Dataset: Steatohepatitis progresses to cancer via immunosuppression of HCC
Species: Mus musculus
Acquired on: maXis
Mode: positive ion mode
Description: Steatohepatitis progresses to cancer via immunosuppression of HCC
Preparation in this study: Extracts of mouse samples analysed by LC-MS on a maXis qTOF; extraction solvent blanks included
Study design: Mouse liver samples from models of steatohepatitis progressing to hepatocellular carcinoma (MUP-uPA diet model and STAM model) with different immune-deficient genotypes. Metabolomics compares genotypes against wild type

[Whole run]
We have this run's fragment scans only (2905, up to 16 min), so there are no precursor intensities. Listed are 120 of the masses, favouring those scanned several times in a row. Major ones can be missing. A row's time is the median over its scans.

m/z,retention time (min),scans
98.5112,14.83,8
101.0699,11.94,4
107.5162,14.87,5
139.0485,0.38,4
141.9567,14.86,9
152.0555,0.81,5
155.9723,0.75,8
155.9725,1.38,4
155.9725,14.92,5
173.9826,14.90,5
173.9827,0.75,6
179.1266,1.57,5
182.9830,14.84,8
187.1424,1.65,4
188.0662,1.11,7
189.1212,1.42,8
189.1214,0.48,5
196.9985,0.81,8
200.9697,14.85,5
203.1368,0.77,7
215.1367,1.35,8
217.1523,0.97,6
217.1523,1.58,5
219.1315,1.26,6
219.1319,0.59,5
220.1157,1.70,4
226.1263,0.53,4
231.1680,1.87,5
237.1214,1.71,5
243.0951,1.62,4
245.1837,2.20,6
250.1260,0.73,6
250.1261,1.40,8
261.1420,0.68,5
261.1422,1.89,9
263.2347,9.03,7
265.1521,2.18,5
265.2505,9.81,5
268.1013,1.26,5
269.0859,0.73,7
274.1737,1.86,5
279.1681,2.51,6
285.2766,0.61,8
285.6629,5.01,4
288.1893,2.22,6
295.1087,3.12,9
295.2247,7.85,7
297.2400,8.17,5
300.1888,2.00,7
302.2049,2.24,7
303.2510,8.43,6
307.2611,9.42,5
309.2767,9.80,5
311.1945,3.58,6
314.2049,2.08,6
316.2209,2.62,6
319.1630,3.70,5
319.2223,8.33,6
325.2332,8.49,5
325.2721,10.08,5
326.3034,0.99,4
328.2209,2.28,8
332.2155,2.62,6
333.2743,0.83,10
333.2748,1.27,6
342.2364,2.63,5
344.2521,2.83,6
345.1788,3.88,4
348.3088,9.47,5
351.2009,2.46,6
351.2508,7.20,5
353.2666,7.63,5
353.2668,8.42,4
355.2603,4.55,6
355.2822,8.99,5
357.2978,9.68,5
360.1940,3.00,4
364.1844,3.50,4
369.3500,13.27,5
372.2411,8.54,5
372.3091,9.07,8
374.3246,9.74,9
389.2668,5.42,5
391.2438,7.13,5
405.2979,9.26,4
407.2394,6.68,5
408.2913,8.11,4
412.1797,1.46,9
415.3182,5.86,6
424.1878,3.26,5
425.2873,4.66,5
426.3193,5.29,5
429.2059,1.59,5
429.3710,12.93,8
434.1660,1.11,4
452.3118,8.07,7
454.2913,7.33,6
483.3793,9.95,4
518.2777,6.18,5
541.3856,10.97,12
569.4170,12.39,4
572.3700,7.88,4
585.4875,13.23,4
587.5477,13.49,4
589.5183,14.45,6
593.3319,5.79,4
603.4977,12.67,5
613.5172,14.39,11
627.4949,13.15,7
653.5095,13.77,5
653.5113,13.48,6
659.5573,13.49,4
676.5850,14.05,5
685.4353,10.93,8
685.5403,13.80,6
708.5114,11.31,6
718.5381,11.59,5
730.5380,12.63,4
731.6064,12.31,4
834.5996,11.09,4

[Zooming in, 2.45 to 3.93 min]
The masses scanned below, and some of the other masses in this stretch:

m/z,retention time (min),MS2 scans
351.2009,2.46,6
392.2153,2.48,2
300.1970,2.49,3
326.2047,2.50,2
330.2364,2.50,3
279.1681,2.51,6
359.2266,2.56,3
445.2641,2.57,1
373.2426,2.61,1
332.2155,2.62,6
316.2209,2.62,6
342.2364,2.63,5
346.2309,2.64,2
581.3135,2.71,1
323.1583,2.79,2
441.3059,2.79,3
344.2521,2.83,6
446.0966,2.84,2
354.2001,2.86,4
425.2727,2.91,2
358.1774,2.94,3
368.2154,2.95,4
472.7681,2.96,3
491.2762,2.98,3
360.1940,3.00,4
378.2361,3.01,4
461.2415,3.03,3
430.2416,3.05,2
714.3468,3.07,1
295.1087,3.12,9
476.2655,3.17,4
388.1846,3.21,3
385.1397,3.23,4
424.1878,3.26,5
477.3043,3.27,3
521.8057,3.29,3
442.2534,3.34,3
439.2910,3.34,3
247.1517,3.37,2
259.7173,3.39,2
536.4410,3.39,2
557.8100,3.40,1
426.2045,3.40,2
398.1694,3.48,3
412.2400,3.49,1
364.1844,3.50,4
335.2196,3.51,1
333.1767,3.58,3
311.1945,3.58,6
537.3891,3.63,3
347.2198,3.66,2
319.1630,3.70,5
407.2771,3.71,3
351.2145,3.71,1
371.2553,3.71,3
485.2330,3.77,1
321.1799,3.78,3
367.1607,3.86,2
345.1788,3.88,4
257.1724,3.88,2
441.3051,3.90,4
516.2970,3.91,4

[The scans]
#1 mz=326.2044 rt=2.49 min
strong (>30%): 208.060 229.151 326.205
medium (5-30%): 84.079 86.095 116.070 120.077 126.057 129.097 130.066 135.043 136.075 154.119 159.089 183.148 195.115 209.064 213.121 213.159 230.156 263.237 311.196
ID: Ion C16H28N3O4+, likely [M+H]+ of C16H27N3O4; structure open. Estimated probability 0.96. Likely class: Polypeptides.
Ranked candidates for C16H27N3O4 [M+H]+: Pro-Pro-Ile, CCC(C)C(NC(=O)C1CCCN1C(=O)C1CCCN1)C(=O)O (0.16); Pro-Pro-Leu, CC(C)CC(NC(=O)C1CCCN1C(=O)C1CCCN1)C(=O)O (0.03); none of these (0.81)

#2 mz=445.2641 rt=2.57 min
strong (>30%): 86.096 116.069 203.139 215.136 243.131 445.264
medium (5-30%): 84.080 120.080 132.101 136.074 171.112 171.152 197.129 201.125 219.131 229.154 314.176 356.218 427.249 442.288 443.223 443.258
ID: Fragments: 243.131 C11H19N2O4+, 203.139 C9H19N2O3+, 86.096 C5H12N+. Ion C20H37N4O7+, likely [M+H]+ of C20H36N4O7; structure open. Estimated probability 0.91.

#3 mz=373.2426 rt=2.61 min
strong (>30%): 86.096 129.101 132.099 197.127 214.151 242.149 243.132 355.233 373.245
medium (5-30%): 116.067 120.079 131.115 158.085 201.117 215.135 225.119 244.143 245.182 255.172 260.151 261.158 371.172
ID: Fragments: 355.233 C17H31N4O4+, 243.132 C11H19N2O4+, 214.151 C10H20N3O2+, 197.127 C10H17N2O2+, 129.101 C6H13N2O+, 86.096 C5H12N+. Ion C17H33N4O5+, likely [M+H]+ of C17H32N4O5; structure open. Estimated probability 0.94.

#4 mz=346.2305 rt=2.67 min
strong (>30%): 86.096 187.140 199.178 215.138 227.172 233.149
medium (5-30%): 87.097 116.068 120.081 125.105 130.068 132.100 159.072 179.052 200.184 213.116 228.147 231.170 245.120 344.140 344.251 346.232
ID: Ion C16H32N3O5+, likely [M+H]+ of C16H31N3O5; structure open. Estimated probability 0.93.

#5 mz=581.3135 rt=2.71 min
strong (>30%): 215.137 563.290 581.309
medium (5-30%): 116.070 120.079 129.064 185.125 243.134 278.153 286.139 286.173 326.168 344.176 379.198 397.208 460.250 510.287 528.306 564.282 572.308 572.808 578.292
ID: Precursor loses NH3 to 564.282. Fragments with one fitting formula: 116.070 C5H10NO2+.

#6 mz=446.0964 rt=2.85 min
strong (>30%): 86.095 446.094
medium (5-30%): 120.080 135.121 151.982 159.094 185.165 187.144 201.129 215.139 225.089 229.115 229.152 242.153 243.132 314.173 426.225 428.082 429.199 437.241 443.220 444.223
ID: Precursor loses H2O to 428.082. Fragments with one fitting formula: 120.080 C8H10N+, 86.095 C5H12N+. Candidate ion formulas, none certain: C18H21N3NaO7S+, score 0.09.

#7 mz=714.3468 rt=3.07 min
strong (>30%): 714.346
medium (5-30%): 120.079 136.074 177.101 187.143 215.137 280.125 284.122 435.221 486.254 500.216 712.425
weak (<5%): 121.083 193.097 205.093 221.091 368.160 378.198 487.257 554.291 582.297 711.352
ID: Ion C34H48N7O10+, likely [M+H]+ of C34H47N7O10; structure open. A better scan would help confirm this. Estimated probability 0.73.

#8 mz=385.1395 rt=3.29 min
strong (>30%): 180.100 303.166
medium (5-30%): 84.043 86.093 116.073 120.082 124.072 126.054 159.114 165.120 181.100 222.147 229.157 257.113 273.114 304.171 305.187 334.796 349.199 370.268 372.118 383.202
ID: Best ion formula, uncertain: C17H25N2O6S+. A better scan would help confirm this. Estimated probability 0.71.

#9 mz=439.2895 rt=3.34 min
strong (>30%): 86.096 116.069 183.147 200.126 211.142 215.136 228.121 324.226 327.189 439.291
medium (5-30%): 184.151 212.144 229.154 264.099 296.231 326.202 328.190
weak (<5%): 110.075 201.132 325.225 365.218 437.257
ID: Ion C22H39N4O5+, likely [M+H]+ of C22H38N4O5; structure open. Estimated probability 0.94. Likely class: Polypeptides.

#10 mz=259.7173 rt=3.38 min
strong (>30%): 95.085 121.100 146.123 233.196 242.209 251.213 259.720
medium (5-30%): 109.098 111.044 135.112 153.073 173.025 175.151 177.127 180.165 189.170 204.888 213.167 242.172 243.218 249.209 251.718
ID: Unknown.

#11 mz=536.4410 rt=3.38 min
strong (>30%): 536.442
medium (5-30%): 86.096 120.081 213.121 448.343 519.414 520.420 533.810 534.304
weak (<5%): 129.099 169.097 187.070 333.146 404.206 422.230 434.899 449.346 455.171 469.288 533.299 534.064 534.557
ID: Precursor loses NH3 to 519.414. Fragments with one fitting formula: 86.096 C5H12N+.

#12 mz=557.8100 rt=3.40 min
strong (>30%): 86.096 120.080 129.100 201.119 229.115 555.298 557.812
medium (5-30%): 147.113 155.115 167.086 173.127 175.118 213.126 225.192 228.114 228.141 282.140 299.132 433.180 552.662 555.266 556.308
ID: Fragments with one fitting formula: 120.080 C8H10N+, 86.096 C5H12N+.

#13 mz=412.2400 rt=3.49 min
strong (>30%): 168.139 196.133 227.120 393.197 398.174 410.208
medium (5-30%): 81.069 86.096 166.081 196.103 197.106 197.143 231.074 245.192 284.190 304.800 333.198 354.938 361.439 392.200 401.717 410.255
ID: Fragments with one fitting formula: 86.096 C5H12N+.

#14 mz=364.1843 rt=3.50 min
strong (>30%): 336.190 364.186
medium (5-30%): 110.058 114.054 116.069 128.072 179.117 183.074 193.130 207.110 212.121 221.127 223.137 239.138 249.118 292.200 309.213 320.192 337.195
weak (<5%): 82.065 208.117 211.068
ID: Peaks explained: 336.190 C17H26N3O4+, 239.138 C12H19N2O3+. The ion is C18H26N3O5+. Estimated probability 0.92.

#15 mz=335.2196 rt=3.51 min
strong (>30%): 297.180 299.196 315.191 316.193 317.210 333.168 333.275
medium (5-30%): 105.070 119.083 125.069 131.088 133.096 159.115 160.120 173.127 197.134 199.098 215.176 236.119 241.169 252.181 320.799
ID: Precursor loses 2 H2O to 299.196.

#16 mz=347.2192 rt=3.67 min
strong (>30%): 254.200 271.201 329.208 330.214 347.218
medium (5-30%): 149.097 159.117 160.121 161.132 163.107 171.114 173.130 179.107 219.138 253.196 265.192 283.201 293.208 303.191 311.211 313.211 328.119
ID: Best ion formula, uncertain: C21H31O4+. Estimated probability 0.79.

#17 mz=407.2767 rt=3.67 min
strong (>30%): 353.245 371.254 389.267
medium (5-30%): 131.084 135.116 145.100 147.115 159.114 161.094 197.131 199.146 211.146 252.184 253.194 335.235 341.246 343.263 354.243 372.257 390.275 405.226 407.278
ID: The ion is C24H39O5+. Estimated probability 1.00.

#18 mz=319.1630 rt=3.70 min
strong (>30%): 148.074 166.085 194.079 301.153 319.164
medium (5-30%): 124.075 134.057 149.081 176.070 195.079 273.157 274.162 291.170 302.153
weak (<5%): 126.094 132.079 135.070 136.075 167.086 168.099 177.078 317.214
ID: Ion C17H23N2O4+, likely [M+H]+ of C17H22N2O4; structure open. Estimated probability 0.96.

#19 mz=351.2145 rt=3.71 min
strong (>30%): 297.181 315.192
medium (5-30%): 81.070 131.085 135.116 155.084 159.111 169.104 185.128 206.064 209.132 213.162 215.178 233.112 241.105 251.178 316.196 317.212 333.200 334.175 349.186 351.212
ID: The ion is C20H31O5+. Estimated probability 0.98.

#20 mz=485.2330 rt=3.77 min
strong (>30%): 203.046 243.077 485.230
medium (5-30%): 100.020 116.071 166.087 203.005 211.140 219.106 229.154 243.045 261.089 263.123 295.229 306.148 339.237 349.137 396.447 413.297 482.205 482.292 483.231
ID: Best ion formula, uncertain: C26H38NaO5S+. This ion alone may not settle the call. Estimated probability 0.79.

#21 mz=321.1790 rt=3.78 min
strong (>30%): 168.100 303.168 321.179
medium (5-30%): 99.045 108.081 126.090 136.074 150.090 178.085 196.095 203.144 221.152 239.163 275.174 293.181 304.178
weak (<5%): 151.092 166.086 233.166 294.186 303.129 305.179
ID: Ion C17H25N2O4+, likely [M+H]+ of C17H24N2O4; structure open. Estimated probability 0.72.

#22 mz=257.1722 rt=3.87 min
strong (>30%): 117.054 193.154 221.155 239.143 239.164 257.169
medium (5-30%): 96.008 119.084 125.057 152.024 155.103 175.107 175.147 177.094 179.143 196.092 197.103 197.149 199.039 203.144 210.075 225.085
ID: Precursor loses C2H4O2 to 197.149, CH2O2 + H2O to 193.154.

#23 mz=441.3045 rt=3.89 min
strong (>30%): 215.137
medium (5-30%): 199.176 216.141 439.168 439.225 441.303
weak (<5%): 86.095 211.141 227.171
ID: Ion C22H41N4O5+, likely [M+H]+ of C22H40N4O5; structure open. Estimated probability 0.94. Likely class: Polypeptides.
Ranked candidates for C22H40N4O5 [M+H]+: CC(C)CC(N)C(=O)NC(CC(C)C)C(=O)N1CCCC1C(=O)NC(C(=O)O)C(C)C (in silico) (0.05); CCC(C)C(NC(=O)C(N)CC(C)C)C(=O)N1CCCC1C(=O)NC(C(=O)O)C(C)C (in silico) (0.03); CCC(C)C(N)C(=O)NC(CC(C)C)C(=O)N1CCCC1C(=O)NC(C(=O)O)C(C)C (in silico) (0.03); none of these (0.89)

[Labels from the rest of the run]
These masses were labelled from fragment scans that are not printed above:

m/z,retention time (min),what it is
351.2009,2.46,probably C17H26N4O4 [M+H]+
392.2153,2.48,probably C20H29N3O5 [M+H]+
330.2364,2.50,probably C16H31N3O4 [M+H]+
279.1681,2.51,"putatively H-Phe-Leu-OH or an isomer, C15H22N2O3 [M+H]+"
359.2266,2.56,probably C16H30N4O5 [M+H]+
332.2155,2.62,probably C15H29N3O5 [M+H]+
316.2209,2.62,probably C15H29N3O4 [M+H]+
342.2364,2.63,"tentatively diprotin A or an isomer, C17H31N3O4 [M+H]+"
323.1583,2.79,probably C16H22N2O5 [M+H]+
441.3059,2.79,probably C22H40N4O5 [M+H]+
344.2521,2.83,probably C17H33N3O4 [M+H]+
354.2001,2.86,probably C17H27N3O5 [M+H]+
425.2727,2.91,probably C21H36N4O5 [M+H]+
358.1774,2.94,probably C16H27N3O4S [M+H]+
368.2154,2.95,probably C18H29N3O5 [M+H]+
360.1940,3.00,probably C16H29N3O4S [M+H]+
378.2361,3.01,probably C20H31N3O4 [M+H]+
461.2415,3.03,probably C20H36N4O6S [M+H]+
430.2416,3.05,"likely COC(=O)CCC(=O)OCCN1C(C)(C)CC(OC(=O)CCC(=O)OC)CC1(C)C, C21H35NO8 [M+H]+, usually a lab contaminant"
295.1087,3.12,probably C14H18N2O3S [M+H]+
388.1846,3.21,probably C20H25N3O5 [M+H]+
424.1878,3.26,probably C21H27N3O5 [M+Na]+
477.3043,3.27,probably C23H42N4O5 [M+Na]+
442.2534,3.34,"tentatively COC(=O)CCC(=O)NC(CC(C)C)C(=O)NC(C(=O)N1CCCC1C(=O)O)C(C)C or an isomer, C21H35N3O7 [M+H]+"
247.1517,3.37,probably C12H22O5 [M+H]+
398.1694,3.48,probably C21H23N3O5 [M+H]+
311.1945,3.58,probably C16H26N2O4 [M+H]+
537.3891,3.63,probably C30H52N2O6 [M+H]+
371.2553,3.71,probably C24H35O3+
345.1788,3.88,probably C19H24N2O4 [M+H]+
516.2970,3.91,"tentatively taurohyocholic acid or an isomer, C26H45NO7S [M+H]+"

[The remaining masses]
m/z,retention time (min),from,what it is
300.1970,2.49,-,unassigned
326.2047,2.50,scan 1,probably C16H27N3O4 [M+H]+
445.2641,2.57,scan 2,probably C20H36N4O7 [M+H]+
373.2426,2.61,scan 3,probably C17H32N4O5 [M+H]+
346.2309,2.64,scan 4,probably C16H31N3O5 [M+H]+
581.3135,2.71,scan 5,unassigned
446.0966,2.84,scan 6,unassigned
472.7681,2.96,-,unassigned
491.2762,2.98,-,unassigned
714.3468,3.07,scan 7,probably C34H47N7O10 [M+H]+
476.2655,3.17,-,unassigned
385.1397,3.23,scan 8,tentatively C17H25N2O6S+
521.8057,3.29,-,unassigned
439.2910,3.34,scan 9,probably C22H38N4O5 [M+H]+
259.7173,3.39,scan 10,unassigned
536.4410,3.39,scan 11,unassigned
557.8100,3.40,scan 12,unassigned
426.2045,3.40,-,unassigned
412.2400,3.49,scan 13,unassigned
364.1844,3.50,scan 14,C18H26N3O5+
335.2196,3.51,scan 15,unassigned
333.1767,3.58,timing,probably [M+Na]+ of the molecule that gives 311.1945 (C16H26N2O4)
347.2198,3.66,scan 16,tentatively C21H31O4+
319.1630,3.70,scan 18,probably C17H22N2O4 [M+H]+
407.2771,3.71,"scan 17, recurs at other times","C24H39O5+ (perhaps background, or a peak's tail)"
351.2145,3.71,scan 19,C20H31O5+
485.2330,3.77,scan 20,tentatively C26H38NaO5S+
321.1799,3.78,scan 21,probably C17H24N2O4 [M+H]+
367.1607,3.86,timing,probably [M+Na]+ of the molecule that gives 345.1788 (C19H24N2O4)
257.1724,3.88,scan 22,unassigned
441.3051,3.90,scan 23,probably C22H40N4O5 [M+H]+

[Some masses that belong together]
- At 3.58 min, 2 masses probably come from one molecule, C16H26N2O4: 311.1945 [M+H]+ and 333.1767 [M+Na]+.
- At 3.88 min, 2 masses probably come from one molecule, C19H24N2O4: 345.1788 [M+H]+ and 367.1607 [M+Na]+.